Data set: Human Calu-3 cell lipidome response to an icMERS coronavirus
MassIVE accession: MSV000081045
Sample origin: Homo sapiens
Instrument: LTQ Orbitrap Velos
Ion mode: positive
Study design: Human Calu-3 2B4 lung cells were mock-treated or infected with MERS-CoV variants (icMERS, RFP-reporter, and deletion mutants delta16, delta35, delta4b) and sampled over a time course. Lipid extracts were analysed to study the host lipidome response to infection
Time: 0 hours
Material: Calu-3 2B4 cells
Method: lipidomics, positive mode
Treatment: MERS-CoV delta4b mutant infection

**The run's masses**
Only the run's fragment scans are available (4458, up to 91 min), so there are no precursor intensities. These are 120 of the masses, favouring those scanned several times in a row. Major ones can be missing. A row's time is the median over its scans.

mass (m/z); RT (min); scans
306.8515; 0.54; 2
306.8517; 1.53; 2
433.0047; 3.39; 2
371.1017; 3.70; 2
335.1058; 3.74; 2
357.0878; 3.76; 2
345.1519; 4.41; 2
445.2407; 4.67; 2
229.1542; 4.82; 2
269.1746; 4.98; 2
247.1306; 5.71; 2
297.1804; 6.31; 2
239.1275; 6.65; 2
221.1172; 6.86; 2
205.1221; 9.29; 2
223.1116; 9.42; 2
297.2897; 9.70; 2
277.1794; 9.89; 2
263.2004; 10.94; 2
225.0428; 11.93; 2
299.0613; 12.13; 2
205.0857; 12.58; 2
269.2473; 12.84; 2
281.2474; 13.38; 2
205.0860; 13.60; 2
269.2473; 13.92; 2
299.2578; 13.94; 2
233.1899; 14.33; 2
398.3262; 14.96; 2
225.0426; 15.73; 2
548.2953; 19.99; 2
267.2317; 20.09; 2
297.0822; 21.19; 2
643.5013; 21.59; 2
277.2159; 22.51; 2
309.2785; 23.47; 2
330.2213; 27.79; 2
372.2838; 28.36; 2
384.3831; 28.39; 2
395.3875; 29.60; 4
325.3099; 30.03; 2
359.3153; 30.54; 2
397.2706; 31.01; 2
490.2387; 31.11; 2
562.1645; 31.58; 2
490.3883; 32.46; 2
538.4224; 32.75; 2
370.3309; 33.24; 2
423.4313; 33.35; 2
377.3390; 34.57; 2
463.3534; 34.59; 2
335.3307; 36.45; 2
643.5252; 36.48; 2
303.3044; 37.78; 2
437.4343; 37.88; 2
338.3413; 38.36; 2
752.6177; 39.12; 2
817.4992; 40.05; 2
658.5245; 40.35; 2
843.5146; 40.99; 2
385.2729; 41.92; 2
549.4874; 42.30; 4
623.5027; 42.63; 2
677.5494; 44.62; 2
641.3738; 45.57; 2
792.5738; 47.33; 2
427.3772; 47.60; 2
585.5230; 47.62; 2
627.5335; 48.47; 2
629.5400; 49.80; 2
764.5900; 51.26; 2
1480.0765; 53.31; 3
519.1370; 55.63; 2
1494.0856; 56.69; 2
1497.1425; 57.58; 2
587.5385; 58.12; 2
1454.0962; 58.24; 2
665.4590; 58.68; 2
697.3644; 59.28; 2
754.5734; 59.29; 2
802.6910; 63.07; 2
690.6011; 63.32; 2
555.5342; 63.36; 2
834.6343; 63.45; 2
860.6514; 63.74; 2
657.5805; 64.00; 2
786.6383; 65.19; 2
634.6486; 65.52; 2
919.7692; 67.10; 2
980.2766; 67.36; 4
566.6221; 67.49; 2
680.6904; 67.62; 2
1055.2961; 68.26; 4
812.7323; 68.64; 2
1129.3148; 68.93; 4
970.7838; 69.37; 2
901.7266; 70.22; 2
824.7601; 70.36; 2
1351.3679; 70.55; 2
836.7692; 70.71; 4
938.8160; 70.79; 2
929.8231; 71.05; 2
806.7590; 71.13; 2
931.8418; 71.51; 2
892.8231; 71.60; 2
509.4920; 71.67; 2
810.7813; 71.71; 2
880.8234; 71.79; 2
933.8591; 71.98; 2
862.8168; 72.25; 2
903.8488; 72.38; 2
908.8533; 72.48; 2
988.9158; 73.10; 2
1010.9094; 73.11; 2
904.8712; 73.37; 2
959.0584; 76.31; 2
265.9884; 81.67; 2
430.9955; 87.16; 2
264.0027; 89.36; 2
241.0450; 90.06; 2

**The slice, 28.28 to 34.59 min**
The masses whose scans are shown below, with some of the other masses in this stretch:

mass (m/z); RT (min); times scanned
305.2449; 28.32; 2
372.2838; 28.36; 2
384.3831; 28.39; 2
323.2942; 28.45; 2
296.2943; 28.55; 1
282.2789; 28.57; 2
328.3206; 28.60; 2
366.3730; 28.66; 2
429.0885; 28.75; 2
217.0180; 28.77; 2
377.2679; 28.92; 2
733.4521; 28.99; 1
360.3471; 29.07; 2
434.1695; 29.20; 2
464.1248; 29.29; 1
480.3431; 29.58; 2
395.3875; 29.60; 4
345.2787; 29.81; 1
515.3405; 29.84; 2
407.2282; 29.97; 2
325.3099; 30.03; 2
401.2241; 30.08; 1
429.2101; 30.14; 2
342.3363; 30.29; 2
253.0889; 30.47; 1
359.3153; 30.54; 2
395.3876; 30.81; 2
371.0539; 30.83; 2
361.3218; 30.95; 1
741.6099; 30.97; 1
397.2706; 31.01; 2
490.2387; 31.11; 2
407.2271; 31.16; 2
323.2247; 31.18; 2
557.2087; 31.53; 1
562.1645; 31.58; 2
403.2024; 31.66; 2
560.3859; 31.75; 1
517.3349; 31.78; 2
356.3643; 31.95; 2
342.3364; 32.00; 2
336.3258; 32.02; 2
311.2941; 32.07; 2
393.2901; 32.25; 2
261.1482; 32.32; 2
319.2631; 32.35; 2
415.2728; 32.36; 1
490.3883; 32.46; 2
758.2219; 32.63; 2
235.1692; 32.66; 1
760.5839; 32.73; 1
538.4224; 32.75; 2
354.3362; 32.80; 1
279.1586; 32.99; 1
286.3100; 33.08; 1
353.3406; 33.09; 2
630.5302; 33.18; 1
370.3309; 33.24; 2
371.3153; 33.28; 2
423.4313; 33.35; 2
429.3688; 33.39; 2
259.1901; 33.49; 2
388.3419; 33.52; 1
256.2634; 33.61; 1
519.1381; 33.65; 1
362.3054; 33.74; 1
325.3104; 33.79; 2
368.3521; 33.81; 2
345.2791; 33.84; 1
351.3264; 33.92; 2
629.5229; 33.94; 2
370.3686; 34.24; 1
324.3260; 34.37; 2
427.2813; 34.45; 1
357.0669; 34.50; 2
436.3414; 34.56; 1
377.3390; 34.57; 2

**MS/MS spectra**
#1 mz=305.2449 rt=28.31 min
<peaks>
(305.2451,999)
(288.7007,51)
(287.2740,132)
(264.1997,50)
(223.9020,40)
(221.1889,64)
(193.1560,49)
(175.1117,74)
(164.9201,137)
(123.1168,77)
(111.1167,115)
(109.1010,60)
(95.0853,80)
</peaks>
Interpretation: Ion formula probably C18H34NaO2+. This ion alone may not settle the call.

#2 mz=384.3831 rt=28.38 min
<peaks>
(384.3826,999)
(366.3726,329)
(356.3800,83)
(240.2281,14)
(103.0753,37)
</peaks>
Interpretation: Ion formula probably C24H50NO2+. Estimated probability 0.86.
Annotated peaks:
- m/z 103.0753 C5H11O2+
- m/z 366.3726 C24H48NO+ (H2O lost)
- m/z 384.3826 C24H50NO2+ precursor
Ranked candidates for C24H49NO2 [M+H]+:
- NAE 22:0, CCCCCCCCCCCCCCCCCCCCCC(=O)NCCO 7%
- CCCCCCNC(=O)CCCCCCCCCCC(O)CCCCCC (in silico) 6%
- other 87%

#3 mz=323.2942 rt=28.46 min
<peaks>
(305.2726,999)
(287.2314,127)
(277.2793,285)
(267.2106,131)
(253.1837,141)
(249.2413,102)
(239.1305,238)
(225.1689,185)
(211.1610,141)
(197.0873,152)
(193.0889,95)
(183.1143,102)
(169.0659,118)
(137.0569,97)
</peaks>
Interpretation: Ion formula C21H39O2+; adduct and structure open. A better scan would help confirm this. Much of the strong signal is not assigned to this ion.

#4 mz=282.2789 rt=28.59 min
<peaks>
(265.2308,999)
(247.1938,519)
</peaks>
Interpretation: Ion formula C18H36NO+; adduct and structure open. A better scan would help confirm this. Much of the strong signal is not assigned to this ion.

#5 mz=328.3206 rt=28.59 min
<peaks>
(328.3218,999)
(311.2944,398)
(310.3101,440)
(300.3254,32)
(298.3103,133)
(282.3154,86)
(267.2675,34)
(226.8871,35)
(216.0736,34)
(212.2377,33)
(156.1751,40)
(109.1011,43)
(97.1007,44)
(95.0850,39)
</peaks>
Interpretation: Likely NAE 18:0, CCCCCCCCCCCCCCCCCC(=O)NCCO or a close isomer (C20H41NO2, [M+H]+). Estimated probability 0.71. Likely class: Organonitrogen compounds.
Annotated peaks:
- m/z 95.0850 C7H11+
- m/z 97.1007 C7H13+
- m/z 109.1011 C8H13+
- m/z 156.1751 C10H22N+
- m/z 212.2377 C14H30N+
- m/z 267.2675 C18H35O+ (C2H7NO lost)
- m/z 282.3154 C19H40N+ (CH2O2 lost)
- m/z 298.3103 C19H40NO+ (CH2O lost)
- m/z 300.3254 C19H42NO+ (CO lost)
- m/z 310.3101 C20H40NO+ (H2O lost)
- m/z 311.2944 C20H39O2+ (NH3 lost)
- m/z 328.3218 C20H42NO2+ precursor

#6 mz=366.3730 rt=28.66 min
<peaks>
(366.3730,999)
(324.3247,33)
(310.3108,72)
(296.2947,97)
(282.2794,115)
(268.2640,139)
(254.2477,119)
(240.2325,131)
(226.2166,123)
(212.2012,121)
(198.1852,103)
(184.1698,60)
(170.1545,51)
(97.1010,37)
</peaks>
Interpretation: C24H48NO+; most likely C24H47NO as [M+H]+. No structure assigned. Estimated probability 0.98. Likely class: Fatty Acyls.
Annotated peaks:
- m/z 97.1010 C7H13+
- m/z 170.1545 C10H20NO+
- m/z 184.1698 C11H22NO+
- m/z 198.1852 C12H24NO+
- m/z 212.2012 C13H26NO+
- m/z 226.2166 C14H28NO+
- m/z 240.2325 C15H30NO+
- m/z 254.2477 C16H32NO+
- m/z 268.2640 C17H34NO+ (C7H14 lost)
- m/z 282.2794 C18H36NO+ (C6H12 lost)
- m/z 296.2947 C19H38NO+ (C5H10 lost)
- m/z 310.3108 C20H40NO+ (C4H8 lost)
- m/z 324.3247 C21H42NO+ (C3H6 lost)
- m/z 366.3730 C24H48NO+ precursor

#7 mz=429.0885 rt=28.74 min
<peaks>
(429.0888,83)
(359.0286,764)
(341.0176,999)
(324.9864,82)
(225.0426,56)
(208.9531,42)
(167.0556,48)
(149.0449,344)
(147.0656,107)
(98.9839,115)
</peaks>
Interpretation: Likely siloxane background ion. Estimated probability 0.95.

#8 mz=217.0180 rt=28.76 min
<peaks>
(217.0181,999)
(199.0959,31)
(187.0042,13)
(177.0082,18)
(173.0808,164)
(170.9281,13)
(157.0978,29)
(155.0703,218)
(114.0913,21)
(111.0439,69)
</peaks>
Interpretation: Small ions: 111.0439 C6H7O2+.

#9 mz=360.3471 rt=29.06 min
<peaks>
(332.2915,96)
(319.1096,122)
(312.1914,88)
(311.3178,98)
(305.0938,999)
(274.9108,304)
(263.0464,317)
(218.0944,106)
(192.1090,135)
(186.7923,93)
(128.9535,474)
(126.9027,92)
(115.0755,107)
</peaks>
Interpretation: Ion formula probably C21H46NO3+. A better scan would help confirm this.

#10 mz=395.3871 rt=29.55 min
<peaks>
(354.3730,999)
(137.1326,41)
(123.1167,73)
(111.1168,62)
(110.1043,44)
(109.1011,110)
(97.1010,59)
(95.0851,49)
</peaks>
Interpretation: Ion formula C26H51O2+; adduct and structure open. A better scan would help confirm this. Much of the strong signal is not assigned to this ion.

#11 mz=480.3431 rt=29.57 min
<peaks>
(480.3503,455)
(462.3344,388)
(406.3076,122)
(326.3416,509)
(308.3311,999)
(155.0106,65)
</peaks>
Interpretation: Likely the lipid LPE O-19:1 (C24H50NO6P, [M+H]+). Estimated probability 0.86.
Annotated peaks:
- m/z 155.0106 C3H8O5P+
- m/z 308.3311 C21H42N+
- m/z 326.3416 C21H44NO+
- m/z 406.3076 C21H45NO4P+ (C3H6O2 lost)
- m/z 462.3344 C24H49NO5P+ (H2O lost)
- m/z 480.3503 C24H51NO6P+ precursor

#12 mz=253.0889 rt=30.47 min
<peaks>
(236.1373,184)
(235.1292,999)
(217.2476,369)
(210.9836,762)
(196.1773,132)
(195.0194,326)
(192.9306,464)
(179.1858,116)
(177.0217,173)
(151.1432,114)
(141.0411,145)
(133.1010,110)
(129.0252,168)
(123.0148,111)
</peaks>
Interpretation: Small ions: 133.1010 C10H13+.

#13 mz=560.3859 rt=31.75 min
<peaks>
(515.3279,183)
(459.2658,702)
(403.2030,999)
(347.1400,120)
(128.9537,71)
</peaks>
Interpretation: Losses from the precursor: C2H7N to 515.3279. Candidate ion formulas, none certain: C33H55NO4P+ 0.85. Top candidate: [M+H]+ of C33H54NO4P. Under C33H55NO4P+: assigned ions: 515.3279 C31H48O4P+, 459.2658 C27H40O4P+, 403.2030 C23H32O4P+, 347.1400 C19H24O4P+.

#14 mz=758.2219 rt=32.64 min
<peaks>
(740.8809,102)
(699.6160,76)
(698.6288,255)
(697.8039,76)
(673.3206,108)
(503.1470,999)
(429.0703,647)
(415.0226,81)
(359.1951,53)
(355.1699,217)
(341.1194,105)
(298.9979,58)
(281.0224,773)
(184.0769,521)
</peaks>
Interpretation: Likely siloxane background ion. A better scan would help confirm this. Estimated probability 0.93.

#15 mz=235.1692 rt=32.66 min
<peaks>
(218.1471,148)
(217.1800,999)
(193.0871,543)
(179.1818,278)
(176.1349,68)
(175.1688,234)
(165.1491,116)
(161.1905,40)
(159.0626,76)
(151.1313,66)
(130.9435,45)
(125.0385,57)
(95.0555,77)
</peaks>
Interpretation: Ion formula probably C15H23O2+. A better scan would help confirm this. Much of the strong signal is not assigned to this ion.

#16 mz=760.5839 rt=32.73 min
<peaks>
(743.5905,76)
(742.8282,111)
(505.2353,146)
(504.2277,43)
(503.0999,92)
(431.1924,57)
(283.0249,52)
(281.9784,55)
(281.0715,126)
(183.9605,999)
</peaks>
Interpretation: Ion formula probably C42H83NO8P+. Much of the strong signal is not assigned to this ion.

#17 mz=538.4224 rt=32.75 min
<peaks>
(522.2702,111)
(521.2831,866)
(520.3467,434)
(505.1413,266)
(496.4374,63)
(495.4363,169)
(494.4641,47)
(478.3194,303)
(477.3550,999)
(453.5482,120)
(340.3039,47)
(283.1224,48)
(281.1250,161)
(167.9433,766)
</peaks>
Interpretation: Ion formula C28H61NO6P+; adduct and structure open. A better scan would help confirm this.

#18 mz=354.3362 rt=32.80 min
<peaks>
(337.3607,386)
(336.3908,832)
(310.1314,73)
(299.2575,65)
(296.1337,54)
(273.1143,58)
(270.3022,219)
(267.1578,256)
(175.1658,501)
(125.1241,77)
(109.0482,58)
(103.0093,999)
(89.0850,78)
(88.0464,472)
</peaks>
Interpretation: Ion formula probably C22H44NO2+. This ion alone may not settle the call.

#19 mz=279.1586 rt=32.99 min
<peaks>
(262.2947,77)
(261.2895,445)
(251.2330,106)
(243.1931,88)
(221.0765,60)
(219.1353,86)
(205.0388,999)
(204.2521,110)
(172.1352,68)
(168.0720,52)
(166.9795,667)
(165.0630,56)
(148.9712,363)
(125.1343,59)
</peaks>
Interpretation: Ion formula C16H23O4+; adduct and structure open. A better scan would help confirm this. Much of the strong signal is not assigned to this ion.

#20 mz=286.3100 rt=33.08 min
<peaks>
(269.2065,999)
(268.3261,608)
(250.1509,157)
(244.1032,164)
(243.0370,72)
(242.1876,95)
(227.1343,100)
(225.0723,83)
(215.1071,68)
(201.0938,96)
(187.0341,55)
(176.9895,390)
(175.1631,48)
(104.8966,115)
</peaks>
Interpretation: Ion formula probably C18H40NO+.

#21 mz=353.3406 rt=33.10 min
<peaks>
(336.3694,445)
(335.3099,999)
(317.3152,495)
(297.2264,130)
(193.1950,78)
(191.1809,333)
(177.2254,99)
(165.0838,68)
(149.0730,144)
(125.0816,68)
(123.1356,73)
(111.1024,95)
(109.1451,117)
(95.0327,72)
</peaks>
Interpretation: Ion formula C23H45O2+; adduct and structure open. A better scan would help confirm this. Much of the strong signal is not assigned to this ion.

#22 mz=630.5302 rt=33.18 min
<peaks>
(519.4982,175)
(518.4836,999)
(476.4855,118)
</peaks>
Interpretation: Likely inorganic or metal-containing ion. A better scan would help confirm this. Estimated probability 0.78.

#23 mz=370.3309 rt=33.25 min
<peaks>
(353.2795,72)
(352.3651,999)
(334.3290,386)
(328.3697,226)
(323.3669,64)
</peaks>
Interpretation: Ion formula C22H44NO3+; adduct and structure open. A better scan would help confirm this. Much of the strong signal is not assigned to this ion.

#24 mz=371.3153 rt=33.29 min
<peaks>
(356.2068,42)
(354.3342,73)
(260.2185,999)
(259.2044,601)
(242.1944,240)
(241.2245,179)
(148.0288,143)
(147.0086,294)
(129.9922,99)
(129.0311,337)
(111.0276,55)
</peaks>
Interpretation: Ion formula C22H43O4+; adduct and structure open. A better scan would help confirm this. Much of the strong signal is not assigned to this ion.

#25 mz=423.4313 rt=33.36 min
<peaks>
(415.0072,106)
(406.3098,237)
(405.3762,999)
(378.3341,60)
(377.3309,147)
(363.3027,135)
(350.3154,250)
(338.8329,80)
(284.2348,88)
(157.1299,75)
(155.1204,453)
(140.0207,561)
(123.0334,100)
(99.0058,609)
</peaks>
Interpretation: Ion formula probably C27H55N2O+. A better scan would help confirm this. Much of the strong signal is not assigned to this ion.

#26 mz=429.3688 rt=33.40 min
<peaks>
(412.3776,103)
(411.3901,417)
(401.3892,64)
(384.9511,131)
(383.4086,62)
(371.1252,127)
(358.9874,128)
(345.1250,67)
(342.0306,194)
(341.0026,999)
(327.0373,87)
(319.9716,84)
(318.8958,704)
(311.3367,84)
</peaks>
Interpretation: Likely siloxane background ion. A better scan would help confirm this. Estimated probability 0.93.

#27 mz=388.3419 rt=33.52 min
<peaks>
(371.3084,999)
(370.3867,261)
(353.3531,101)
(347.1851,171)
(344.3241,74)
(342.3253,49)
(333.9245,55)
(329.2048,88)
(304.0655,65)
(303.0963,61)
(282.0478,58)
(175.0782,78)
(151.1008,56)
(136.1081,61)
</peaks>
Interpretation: Ion formula probably C22H46NO4+. A better scan would help confirm this. Much of the strong signal is not assigned to this ion.

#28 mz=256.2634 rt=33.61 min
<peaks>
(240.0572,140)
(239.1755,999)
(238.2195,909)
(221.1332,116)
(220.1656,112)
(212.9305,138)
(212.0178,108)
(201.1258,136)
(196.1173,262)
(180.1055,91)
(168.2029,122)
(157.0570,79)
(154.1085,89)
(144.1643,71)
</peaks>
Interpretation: Ion formula probably C16H34NO+. Possibly formed in the source.

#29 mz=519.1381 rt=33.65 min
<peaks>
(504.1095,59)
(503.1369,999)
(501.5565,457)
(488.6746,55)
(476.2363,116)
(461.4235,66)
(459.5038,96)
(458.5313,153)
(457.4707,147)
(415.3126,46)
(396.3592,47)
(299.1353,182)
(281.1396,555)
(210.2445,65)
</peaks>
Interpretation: Likely siloxane background ion. A better scan would help confirm this. Estimated probability 0.93.

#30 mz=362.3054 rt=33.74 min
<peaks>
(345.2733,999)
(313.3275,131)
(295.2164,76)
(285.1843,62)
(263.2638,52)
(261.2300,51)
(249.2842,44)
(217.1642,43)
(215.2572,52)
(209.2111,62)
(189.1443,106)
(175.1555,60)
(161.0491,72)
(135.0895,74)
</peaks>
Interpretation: Ion formula probably C23H40NO2+. Much of the strong signal is not assigned to this ion.

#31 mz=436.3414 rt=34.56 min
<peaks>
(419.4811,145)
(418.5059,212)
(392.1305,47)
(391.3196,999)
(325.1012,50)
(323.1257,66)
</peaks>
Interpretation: Ion formula probably C26H46NO4+. Estimated probability 0.53.
Annotated peaks:
- m/z 391.3196 C25H43O3+ (CH3NO lost)

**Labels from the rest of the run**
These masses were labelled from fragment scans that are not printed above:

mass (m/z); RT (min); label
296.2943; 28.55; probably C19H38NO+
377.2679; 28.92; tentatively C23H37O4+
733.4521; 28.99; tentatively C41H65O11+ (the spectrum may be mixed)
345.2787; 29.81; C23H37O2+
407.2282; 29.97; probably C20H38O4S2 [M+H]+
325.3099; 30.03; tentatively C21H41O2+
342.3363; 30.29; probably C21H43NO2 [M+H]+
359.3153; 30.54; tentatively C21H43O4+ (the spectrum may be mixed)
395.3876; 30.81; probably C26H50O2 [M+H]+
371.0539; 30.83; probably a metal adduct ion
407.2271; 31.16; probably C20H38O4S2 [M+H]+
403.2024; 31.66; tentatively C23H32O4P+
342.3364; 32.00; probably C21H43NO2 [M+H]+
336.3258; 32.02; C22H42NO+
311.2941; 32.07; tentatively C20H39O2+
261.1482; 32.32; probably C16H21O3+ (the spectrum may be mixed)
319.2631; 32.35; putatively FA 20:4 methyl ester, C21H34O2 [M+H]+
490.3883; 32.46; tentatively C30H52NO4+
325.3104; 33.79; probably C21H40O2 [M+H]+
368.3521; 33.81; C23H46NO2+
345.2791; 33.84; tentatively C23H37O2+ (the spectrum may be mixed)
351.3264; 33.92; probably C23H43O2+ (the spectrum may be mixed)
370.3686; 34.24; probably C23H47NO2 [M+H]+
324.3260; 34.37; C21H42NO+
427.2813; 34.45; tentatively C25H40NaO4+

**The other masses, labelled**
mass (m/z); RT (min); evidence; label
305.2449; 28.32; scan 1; tentatively C18H34NaO2+
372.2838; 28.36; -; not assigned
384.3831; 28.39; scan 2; tentatively C24H50NO2+
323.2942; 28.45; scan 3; probably C21H39O2+ (the spectrum may be mixed)
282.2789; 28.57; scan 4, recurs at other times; probably C18H36NO+ (the spectrum may be mixed) (perhaps background, or a peak's tail)
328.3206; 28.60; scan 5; likely NAE 18:0 or an isomer, C20H41NO2 [M+H]+
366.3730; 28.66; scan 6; probably C24H47NO [M+H]+
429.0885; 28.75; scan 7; probably a siloxane background ion
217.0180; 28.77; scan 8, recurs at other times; not assigned (perhaps background, or a peak's tail)
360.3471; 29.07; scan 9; tentatively C21H46NO3+
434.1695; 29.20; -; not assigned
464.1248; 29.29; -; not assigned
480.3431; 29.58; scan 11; likely LPE O-19:1, C24H50NO6P [M+H]+
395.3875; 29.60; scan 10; probably C26H51O2+ (the spectrum may be mixed)
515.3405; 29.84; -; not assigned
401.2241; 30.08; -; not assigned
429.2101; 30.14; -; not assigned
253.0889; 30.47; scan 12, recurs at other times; not assigned (perhaps background, or a peak's tail)
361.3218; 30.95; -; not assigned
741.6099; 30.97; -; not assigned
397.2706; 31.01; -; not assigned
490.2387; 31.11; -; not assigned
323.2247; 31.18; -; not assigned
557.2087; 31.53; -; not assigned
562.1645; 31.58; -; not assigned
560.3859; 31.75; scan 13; not assigned
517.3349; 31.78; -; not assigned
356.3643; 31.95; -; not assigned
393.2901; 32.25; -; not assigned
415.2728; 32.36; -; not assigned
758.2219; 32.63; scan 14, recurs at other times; probably a siloxane background ion (perhaps background, or a peak's tail)
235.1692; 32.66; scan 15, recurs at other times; tentatively C15H23O2+ (the spectrum may be mixed) (perhaps background, or a peak's tail)
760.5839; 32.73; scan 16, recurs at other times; tentatively C42H83NO8P+ (the spectrum may be mixed) (perhaps background, or a peak's tail)
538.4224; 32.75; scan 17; probably C28H61NO6P+
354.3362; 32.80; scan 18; tentatively C22H44NO2+
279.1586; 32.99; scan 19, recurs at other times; probably C16H23O4+ (the spectrum may be mixed) (perhaps background, or a peak's tail)
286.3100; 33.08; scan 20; tentatively C18H40NO+
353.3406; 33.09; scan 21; probably C23H45O2+ (the spectrum may be mixed)
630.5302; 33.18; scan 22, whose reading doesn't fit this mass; not assigned
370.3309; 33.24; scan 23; probably C22H44NO3+ (the spectrum may be mixed)
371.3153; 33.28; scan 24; probably C22H43O4+ (the spectrum may be mixed)
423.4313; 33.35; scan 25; tentatively C27H55N2O+ (the spectrum may be mixed)
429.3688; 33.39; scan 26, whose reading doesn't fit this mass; not assigned
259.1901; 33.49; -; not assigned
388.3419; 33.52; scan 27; tentatively C22H46NO4+ (the spectrum may be mixed)
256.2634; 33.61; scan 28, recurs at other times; tentatively C16H34NO+ (perhaps background, or a peak's tail)
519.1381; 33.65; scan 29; probably a siloxane background ion
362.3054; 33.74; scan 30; tentatively C23H40NO2+ (the spectrum may be mixed)
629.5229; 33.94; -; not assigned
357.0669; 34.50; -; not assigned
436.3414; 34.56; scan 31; tentatively C26H46NO4+
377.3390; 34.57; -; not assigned